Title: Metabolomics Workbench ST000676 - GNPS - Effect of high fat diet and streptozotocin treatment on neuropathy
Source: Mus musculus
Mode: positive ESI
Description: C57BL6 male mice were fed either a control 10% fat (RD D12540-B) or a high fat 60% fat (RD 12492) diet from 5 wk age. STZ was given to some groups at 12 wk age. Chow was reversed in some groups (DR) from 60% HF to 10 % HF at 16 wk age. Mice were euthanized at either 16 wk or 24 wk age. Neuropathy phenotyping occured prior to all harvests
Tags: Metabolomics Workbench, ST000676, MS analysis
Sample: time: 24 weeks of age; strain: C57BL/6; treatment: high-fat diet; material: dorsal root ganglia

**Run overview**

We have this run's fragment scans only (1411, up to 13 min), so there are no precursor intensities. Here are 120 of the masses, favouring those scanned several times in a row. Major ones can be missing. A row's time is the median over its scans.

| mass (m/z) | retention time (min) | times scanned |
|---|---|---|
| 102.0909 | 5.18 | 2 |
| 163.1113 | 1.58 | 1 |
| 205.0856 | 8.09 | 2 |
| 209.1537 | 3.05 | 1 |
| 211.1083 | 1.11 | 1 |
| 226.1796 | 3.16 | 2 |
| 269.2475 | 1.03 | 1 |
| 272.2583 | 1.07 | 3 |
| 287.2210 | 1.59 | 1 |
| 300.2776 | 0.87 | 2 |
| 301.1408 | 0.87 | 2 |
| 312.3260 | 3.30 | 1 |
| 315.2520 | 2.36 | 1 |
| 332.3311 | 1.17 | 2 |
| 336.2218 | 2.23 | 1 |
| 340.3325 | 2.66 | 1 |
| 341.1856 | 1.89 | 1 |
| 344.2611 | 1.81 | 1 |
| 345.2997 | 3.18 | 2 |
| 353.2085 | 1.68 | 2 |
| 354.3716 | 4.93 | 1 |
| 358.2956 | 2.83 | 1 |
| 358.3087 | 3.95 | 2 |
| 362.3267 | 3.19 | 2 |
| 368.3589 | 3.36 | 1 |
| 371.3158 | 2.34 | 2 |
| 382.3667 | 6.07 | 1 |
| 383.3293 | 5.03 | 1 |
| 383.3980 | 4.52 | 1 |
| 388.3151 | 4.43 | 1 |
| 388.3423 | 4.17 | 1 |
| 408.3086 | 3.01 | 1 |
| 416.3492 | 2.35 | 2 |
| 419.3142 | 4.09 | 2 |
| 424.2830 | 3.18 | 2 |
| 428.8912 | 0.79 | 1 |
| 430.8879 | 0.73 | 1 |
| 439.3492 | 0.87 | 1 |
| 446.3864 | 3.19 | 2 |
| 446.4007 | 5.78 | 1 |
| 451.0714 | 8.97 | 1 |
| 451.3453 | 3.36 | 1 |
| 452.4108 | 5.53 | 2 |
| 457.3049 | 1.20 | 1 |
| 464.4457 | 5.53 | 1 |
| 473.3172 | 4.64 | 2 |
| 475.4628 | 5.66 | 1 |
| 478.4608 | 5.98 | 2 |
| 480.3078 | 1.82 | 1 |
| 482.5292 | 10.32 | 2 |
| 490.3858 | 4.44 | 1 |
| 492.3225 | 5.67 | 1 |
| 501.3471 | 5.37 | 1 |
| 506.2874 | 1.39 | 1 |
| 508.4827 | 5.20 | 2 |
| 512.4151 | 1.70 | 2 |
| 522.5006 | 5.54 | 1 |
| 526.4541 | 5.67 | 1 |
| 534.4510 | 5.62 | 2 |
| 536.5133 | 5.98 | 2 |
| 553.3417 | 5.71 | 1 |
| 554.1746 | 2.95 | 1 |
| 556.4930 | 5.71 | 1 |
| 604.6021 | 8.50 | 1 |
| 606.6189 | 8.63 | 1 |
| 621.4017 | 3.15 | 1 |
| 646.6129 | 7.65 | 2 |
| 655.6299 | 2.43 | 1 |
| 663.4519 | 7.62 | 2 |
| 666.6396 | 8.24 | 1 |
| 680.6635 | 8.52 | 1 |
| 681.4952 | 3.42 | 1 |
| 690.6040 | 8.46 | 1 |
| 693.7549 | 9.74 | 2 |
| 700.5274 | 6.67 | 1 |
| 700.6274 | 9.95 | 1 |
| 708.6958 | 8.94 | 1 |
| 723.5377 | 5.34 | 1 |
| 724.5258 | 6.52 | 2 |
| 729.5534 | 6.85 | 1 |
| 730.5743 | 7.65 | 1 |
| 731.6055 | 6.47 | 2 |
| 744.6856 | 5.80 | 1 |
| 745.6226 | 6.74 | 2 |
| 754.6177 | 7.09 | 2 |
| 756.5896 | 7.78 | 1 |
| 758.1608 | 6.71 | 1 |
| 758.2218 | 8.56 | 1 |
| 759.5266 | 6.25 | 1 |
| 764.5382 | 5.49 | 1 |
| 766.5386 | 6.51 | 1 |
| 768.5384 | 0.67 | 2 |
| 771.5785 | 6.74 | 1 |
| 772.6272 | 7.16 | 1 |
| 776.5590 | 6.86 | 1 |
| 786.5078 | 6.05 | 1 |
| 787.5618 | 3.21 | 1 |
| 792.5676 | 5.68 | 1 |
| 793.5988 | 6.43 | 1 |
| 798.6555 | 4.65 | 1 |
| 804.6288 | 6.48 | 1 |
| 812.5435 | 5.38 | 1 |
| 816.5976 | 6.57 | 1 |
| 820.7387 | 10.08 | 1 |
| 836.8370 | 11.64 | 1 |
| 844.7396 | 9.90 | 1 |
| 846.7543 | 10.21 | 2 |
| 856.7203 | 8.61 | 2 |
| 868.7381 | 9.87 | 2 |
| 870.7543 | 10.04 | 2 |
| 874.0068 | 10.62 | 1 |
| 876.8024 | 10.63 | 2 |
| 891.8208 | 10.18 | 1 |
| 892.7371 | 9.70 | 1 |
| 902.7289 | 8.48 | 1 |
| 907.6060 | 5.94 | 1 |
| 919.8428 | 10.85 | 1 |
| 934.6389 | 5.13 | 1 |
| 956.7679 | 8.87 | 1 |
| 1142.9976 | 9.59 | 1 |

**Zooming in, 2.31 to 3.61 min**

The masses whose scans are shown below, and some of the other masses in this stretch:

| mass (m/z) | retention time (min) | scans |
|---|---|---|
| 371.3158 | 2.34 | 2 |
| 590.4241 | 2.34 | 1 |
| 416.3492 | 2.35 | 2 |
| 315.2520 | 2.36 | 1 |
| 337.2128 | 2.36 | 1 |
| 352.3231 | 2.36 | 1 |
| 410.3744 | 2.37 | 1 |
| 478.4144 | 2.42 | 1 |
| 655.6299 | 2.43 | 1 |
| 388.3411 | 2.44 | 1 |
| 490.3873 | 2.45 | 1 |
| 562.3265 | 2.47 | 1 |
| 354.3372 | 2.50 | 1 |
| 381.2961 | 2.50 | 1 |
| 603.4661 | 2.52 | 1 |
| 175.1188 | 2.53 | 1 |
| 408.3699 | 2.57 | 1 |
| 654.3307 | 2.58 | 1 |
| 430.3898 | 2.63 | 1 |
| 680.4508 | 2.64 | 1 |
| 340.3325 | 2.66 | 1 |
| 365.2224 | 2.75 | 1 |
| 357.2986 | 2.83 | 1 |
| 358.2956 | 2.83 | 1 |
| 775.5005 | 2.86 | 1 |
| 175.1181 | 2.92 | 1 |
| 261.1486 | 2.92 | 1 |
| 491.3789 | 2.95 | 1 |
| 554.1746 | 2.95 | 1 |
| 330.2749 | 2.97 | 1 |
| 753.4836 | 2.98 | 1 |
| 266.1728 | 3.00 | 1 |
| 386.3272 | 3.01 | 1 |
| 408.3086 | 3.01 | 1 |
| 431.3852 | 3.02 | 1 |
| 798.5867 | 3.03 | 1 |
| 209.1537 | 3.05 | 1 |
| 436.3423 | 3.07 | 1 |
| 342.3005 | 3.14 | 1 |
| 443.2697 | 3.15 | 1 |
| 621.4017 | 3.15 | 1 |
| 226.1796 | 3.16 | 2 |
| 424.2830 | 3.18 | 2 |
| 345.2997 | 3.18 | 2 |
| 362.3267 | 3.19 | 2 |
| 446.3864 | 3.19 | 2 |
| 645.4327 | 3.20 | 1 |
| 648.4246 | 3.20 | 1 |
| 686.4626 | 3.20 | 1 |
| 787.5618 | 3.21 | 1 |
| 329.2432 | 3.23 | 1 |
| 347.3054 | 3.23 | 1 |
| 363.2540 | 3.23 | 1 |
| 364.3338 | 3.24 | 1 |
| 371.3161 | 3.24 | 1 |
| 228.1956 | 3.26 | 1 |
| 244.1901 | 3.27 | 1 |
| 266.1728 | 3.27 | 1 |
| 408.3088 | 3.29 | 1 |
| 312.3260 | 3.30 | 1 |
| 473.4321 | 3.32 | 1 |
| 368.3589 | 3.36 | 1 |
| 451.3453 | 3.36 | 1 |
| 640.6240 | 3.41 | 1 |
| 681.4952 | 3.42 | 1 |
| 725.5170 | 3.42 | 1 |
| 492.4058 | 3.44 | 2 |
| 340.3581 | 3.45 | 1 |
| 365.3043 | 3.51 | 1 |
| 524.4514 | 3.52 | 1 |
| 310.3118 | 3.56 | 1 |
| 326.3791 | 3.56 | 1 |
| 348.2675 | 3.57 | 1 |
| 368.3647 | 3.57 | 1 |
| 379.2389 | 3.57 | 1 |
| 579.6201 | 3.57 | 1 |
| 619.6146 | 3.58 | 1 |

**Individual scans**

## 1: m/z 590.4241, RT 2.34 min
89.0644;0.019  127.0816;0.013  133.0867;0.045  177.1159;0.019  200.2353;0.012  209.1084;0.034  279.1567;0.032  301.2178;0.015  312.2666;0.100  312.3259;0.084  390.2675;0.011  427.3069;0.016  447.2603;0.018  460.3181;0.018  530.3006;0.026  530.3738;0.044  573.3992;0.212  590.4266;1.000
Losses from the precursor: NH3 to 573.3992. Small ions: 133.0867 C6H13O3+.

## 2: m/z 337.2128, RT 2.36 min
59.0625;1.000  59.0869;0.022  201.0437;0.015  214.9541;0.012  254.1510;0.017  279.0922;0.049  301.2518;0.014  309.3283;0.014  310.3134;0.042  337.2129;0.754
Tentative composition C18H29N2O4+. This ion alone may not settle the call. Some main peaks are unassigned, so the spectrum may be mixed.

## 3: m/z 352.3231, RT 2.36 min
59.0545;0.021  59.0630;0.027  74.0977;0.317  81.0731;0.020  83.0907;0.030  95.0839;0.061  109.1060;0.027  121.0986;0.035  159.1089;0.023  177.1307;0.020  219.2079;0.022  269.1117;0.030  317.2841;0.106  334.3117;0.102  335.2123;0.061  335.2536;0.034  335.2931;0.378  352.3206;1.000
The ion is C22H42NO2+. This scan alone may not settle the call. Confidence 0.94.
Fragment ions: 352.3206 precursor | 335.2931 C22H39O2+ loss of NH3 | 334.3117 C22H40NO+ loss of H2O | 317.2841 C22H37O+ loss of H2O + NH3

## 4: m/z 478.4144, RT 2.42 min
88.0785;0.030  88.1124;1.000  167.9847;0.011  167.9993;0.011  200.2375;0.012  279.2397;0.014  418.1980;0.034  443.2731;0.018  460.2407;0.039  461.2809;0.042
Tentative formulas, best first: C32H52N3+, score 0.12. Small ions: 88.1124 C5H14N+.

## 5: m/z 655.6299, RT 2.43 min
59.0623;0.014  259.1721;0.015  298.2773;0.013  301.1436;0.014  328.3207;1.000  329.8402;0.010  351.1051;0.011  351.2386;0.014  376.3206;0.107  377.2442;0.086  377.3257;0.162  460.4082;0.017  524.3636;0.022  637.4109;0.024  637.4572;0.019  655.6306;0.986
The ion at 328.3207 would be the monomer if this is a proton-bound dimer. Tentative formulas, best first: C40H83N2O4+, score 0.09.

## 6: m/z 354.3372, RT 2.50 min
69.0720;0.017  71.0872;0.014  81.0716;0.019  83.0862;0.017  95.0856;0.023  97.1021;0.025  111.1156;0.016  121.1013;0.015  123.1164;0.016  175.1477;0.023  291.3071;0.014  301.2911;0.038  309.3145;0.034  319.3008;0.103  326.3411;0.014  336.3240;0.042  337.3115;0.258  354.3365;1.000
The ion is C22H44NO2+. Confidence 1.00.
Fragment ions: 354.3365 precursor | 337.3115 C22H41O2+ loss of NH3 | 336.3240 C22H42NO+ loss of H2O | 326.3411 C21H44NO+ loss of CO | 319.3008 C22H39O+ loss of H2O + NH3 | 309.3145 C21H41O+ loss of CH3NO | 175.1477 C13H19+ | 123.1164 C9H15+ | 121.1013 C9H13+ | 97.1021 C7H13+ | 95.0856 C7H11+ | 83.0862 C6H11+

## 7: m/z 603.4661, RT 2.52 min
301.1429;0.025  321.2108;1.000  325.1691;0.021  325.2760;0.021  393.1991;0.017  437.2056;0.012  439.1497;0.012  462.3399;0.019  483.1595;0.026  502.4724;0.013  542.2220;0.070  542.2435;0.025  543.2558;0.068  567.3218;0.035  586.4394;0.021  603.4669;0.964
Tentative formulas, best first: C35H63N4O2S+, score 0.08.

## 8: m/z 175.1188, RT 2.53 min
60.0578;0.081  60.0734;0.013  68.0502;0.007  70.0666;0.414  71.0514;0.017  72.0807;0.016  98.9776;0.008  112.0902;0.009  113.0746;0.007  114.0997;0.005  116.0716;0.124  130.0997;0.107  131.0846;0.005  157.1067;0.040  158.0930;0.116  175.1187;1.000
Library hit: Arginine; C6H14N4O2; [M+H]+; N=C(N)NCCCC(N)C(=O)O. A positional isomer or stereoisomer could give the same spectrum. Compound class: Organic acids and derivatives > Carboxylic acids and derivatives.
Fragment ions: 175.1187 precursor | 158.0930 C6H12N3O2+ loss of NH3 | 116.0716 C5H10NO2+ (piece *CCCC(N)C(=O)O) | 72.0807 C4H10N+

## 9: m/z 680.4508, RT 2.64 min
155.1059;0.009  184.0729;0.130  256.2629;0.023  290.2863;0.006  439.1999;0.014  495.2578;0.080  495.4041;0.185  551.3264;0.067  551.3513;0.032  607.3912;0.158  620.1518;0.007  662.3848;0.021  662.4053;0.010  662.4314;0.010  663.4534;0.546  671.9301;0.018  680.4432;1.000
Tentative formulas, best first: C41H62NO7+, score 0.17.

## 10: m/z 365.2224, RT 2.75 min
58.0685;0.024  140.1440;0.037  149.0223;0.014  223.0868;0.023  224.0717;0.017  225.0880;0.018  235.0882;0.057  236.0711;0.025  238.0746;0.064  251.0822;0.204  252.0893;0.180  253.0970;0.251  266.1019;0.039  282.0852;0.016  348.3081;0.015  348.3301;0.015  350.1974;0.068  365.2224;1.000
[M+H]+ of C23H28N2O2; best candidate, uncertain: 1-(methylamino)-4-(octylamino)anthracene-9,10-dione, CCCCCCCCNc1ccc(NC)c2c1C(=O)c1ccccc1C2=O. Confidence 0.53. Class: Anthracenes.
Ranked candidates for C23H28N2O2 [M+H]+: 1-(methylamino)-4-(octylamino)anthracene-9,10-dione, CCCCCCCCNc1ccc(NC)c2c1C(=O)c1ccccc1C2=O (0.53) | 1-(2-ethylhexylamino)-4-(methylamino)anthracene-9,10-dione, CCCCC(CC)CNc1ccc(NC)c2c1C(=O)c1ccccc1C2=O (0.06) | other (0.41)
Fragment ions: 365.2224 precursor | 350.1974 C22H26N2O2+• | 253.0970 C15H13N2O2+ | 252.0893 C15H12N2O2+• | 251.0822 C15H11N2O2+ | 238.0746 C14H10N2O2+• | 236.0711 C15H10NO2+ | 224.0717 C14H10NO2+ | 223.0868 C14H11N2O+ | 140.1440 C9H18N+

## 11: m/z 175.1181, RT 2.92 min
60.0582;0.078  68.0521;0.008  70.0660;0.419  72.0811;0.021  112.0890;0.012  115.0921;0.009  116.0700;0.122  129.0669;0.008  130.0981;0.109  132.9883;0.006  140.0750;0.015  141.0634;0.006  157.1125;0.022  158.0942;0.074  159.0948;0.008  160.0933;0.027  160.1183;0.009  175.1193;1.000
C6H14N4O2, seen as [M+H]+. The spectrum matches Arginine, N=C(N)NCCCC(N)C(=O)O (MSI level 2). Isomers are not excluded.
Fragment ions: 175.1193 precursor | 130.0981 C5H12N3O+ loss of CH3NO | 116.0700 C5H10NO2+ (piece *CCCC(N)C(=O)O) | 72.0811 C4H10N+ | 70.0660 C4H8N+

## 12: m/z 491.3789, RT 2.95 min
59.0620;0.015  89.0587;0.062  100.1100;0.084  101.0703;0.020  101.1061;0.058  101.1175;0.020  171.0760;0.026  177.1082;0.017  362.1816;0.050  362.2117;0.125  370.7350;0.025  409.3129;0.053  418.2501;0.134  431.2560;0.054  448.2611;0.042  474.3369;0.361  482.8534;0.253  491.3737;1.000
Small ions: 171.0760 C7H11N2O3+, 101.1061 C5H13N2+, 101.0703 C4H9N2O+, 89.0587 C4H9O2+.

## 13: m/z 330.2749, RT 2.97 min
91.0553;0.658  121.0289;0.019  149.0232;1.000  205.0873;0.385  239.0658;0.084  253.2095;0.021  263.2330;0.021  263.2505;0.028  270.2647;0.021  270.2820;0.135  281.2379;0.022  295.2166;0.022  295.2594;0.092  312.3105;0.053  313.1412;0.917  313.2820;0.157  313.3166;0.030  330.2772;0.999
The ion is C20H37NNaO+. This ion alone may not settle the call.

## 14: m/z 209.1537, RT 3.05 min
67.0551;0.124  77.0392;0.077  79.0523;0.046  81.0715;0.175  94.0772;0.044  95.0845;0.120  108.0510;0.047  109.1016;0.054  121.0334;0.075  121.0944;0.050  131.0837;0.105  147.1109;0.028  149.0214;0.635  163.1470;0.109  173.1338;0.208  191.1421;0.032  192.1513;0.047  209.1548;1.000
The ion is C13H21O2+.

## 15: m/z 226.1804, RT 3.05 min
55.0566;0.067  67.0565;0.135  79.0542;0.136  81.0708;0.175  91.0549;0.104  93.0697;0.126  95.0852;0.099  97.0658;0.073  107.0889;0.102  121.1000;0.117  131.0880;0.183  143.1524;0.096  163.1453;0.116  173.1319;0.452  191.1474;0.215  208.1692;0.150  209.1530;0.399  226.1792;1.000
The ion is C13H24NO2+. Confidence 0.99.
Fragment ions: 226.1792 precursor | 209.1530 C13H21O2+ loss of NH3 | 208.1692 C13H22NO+ loss of H2O | 173.1319 C13H17+ loss of 2 H2O + NH3 | 121.1000 C9H13+ | 97.0658 C6H9O+ | 95.0852 C7H11+ | 93.0697 C7H9+ | 91.0549 C7H7+ | 81.0708 C6H9+ | 79.0542 C6H7+

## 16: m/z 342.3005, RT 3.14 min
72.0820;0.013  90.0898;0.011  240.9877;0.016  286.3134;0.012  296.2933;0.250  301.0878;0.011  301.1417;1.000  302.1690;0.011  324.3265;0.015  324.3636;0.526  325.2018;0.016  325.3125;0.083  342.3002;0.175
Tentative composition C20H40NO3+. This spectrum alone may not be enough to confirm it.

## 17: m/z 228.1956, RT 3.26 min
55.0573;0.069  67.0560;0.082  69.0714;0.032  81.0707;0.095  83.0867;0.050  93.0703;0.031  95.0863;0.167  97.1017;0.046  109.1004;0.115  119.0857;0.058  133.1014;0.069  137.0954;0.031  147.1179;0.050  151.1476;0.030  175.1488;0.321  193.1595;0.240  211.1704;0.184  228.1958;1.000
The ion is C13H26NO2+. Confidence 1.00. Class: Fatty Acyls.
Fragment ions: 228.1958 precursor | 211.1704 C13H23O2+ loss of NH3 | 193.1595 C13H21O+ loss of H2O + NH3 | 175.1488 C13H19+ loss of 2 H2O + NH3 | 151.1476 C11H19+ loss of C2H7NO2 | 133.1014 C10H13+ | 119.0857 C9H11+ | 109.1004 C8H13+ | 97.1017 C7H13+ | 95.0863 C7H11+ | 93.0703 C7H9+ | 81.0707 C6H9+

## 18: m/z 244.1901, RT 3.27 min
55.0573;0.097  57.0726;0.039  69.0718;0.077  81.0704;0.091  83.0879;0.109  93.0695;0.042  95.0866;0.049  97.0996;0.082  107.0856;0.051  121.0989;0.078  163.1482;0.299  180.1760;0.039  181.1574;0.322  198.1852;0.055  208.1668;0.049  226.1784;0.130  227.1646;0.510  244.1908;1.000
The ion is C13H26NO3+. Confidence 1.00. Class: Fatty Acyls.
Ranked candidates for C13H25NO3 [M+H]+: 13-amino-13-oxotridecanoic acid, NC(=O)CCCCCCCCCCCC(=O)O (in silico) (0.11) | other (0.89)
Fragment ions: 244.1908 precursor | 227.1646 C13H23O3+ loss of NH3 | 226.1784 C13H24NO2+ loss of H2O | 198.1852 C12H24NO+ loss of CH2O2 | 181.1574 C12H21O+ loss of CH5NO2 | 163.1482 C12H19+ | 107.0856 C8H11+ | 93.0695 C7H9+ | 81.0704 C6H9+

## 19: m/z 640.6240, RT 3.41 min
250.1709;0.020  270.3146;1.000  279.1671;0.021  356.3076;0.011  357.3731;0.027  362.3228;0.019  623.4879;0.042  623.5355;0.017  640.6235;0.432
Tentative formulas, best first: C40H82NO4+, score 0.68.

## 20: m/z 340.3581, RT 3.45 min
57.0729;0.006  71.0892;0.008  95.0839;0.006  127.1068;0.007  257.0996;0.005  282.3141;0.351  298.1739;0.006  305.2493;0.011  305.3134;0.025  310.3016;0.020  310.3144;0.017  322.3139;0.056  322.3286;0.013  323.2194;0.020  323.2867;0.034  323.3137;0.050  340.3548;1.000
Tentative composition C22H46NO+. This scan alone may not settle the call. Confidence 0.70.
Fragment ions: 340.3548 precursor | 282.3141 C19H40N+ loss of C3H6O

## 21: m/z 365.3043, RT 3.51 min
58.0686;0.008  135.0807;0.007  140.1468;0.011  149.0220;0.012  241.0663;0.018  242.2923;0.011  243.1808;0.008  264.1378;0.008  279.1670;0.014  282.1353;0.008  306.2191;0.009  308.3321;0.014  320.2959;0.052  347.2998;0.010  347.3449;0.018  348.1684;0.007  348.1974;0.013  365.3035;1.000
Small ions: 135.0807 C9H11O+.

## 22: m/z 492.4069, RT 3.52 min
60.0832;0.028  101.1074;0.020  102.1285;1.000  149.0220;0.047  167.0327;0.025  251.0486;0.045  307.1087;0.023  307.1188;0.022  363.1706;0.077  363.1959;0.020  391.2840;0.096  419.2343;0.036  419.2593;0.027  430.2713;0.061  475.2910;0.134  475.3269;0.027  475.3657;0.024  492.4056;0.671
Tentative composition C30H54NO4+. This scan alone may not settle the call. Confidence 0.76.
Fragment ions: 492.4056 precursor | 391.2840 C24H39O4+

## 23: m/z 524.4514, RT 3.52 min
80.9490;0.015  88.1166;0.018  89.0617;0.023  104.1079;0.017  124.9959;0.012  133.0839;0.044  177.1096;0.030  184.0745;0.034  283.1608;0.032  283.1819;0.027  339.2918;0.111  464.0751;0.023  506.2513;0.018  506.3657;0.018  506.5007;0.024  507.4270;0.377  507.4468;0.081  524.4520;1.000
Tentatively CCCCCCCCCCCCCCCCOCCOCCOCCOCCOCCOCCO or a related isomer (C28H58O7, [M+NH4]+). Confidence 0.50.
Ranked candidates for C28H58O7 [M+NH4]+: CCCCCCCCCCCCCCCCOCCOCCOCCOCCOCCOCCO (0.40) | other (0.60)
Fragment ions: 524.4520 precursor | 507.4270 C28H59O7+ loss of NH3

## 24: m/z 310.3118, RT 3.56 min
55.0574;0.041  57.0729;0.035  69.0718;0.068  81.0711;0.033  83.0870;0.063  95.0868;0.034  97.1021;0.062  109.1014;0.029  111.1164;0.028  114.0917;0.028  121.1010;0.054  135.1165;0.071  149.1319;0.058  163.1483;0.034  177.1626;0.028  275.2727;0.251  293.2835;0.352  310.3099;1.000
Tentative composition C20H40NO+. Confidence 0.80.
Fragment ions: 310.3099 precursor | 293.2835 C20H37O+ loss of NH3 | 275.2727 C20H35+ loss of H2O + NH3 | 163.1483 C12H19+ | 149.1319 C11H17+ | 135.1165 C10H15+ | 121.1010 C9H13+ | 114.0917 C6H12NO+ | 111.1164 C8H15+ | 109.1014 C8H13+ | 97.1021 C7H13+

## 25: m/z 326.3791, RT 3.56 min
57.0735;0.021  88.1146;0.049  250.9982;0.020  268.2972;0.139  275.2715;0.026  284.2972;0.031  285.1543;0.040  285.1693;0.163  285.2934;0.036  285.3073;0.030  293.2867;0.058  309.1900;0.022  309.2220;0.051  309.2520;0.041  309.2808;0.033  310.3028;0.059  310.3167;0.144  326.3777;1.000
Unknown.

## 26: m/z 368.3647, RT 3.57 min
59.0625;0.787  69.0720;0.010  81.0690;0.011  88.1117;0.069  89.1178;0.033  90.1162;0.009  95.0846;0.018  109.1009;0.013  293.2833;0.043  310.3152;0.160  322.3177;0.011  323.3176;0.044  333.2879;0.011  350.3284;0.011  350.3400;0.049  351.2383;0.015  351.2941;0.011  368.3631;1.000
Tentative composition C22H46N3O+. This ion alone may not settle the call.

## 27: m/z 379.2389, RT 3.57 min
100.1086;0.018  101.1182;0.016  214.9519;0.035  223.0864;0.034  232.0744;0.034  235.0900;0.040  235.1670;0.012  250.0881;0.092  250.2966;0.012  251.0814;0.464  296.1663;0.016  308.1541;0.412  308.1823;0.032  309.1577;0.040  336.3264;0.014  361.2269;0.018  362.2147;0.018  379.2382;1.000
Tentative composition C24H31N2O2+. This scan alone may not settle the call.

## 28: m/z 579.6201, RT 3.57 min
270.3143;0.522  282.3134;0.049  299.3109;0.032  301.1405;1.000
Tentative composition C38H79N2O+. Some main peaks are unassigned, so the spectrum may be mixed.

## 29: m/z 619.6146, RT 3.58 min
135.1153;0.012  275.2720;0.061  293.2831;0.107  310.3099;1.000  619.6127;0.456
The ion is C40H79N2O2+. Confidence 0.95.
Fragment ions: 619.6127 precursor | 310.3099 C20H40NO+ | 293.2831 C20H37O+ | 275.2720 C20H35+

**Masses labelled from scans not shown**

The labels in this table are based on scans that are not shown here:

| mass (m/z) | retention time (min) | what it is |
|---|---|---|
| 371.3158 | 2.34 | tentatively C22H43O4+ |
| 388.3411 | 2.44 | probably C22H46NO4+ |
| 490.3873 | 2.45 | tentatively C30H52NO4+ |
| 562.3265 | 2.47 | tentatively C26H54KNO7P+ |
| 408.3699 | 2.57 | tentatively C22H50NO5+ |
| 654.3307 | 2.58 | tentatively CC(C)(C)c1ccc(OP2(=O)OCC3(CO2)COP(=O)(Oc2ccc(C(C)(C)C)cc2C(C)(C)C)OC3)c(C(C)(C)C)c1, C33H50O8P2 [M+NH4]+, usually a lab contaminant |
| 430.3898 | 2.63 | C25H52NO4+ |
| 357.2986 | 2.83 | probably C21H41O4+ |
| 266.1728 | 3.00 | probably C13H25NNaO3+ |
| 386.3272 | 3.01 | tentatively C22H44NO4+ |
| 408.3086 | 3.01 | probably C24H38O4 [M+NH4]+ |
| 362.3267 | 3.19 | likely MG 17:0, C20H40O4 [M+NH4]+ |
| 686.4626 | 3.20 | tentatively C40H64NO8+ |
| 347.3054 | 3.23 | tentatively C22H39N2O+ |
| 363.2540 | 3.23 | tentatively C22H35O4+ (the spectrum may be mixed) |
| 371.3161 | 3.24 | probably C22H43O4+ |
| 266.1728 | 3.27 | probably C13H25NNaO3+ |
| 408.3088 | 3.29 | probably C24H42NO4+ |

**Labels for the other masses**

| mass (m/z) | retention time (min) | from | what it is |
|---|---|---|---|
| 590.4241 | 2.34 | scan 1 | unassigned |
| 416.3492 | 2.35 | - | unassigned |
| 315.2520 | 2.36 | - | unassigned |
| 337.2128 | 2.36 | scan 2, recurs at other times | tentatively C18H29N2O4+ (the spectrum may be mixed) (perhaps background, or a peak's tail) |
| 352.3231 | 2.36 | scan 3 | probably C22H42NO2+ |
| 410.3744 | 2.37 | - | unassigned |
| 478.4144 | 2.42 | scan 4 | unassigned |
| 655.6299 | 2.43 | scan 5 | unassigned |
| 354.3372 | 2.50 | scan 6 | C22H44NO2+ |
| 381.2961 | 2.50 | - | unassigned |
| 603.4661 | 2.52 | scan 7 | unassigned |
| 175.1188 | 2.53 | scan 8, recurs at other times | putatively Arginine, C6H14N4O2 [M+H]+ (perhaps background, or a peak's tail) |
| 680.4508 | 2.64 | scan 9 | unassigned |
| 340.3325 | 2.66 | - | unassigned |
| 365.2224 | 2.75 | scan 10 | tentatively 1-(methylamino)-4-(octylamino)anthracene-9,10-dione, C23H28N2O2 [M+H]+, usually a lab contaminant |
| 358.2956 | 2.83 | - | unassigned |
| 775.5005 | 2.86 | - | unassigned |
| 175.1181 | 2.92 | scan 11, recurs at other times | putatively Arginine, C6H14N4O2 [M+H]+ (perhaps background, or a peak's tail) |
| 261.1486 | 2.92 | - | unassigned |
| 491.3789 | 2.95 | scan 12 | unassigned |
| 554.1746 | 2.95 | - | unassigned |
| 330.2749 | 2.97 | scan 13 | probably C20H37NNaO+ |
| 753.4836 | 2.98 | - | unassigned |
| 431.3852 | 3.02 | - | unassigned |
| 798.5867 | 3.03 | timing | probably [2M+NH4]+ of the molecule that gives 408.3086 (C24H38O4) |
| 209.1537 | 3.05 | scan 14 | probably C13H21O2+ |
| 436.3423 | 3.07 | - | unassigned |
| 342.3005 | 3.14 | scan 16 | tentatively C20H40NO3+ |
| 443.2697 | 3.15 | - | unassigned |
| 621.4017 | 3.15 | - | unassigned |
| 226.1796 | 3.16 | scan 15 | C13H24NO2+ |
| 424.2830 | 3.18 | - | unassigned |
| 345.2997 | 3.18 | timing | probably [M+H]+ of the molecule that gives 362.3267 (likely MG 17:0) |
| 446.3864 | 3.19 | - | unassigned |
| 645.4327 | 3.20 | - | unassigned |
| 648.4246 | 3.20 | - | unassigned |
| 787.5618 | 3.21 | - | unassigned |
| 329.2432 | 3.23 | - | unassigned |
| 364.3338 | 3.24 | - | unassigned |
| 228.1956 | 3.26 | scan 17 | C13H26NO2+ |
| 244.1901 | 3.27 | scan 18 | C13H26NO3+ |
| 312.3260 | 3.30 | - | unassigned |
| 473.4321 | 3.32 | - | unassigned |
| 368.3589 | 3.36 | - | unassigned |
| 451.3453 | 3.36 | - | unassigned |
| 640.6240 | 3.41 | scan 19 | unassigned |
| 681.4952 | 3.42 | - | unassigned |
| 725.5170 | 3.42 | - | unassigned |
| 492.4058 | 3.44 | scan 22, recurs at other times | tentatively C30H54NO4+ (perhaps background, or a peak's tail) |
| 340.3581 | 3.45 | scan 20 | tentatively C22H46NO+ |
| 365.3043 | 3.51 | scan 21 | unassigned |
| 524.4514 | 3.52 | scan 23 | tentatively CCCCCCCCCCCCCCCCOCCOCCOCCOCCOCCOCCO or an isomer, C28H58O7 [M+NH4]+, usually a lab contaminant |
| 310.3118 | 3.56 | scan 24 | tentatively C20H40NO+ |
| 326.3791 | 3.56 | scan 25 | unassigned |
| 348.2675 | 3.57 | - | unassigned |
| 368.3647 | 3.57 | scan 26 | tentatively C22H46N3O+ |
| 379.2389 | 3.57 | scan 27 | tentatively C24H31N2O2+ |
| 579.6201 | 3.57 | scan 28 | tentatively C38H79N2O+ (the spectrum may be mixed) |
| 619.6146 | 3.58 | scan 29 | C40H79N2O2+ |

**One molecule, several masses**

- At 3.01 min, 2 masses probably come from one molecule, C24H38O4: 408.3086 [M+NH4]+ and 798.5867 [2M+NH4]+.
- At 3.19 min, 2 masses probably come from one molecule, likely MG 17:0 (C20H40O4): 362.3267 [M+NH4]+ and 345.2997 [M+H]+.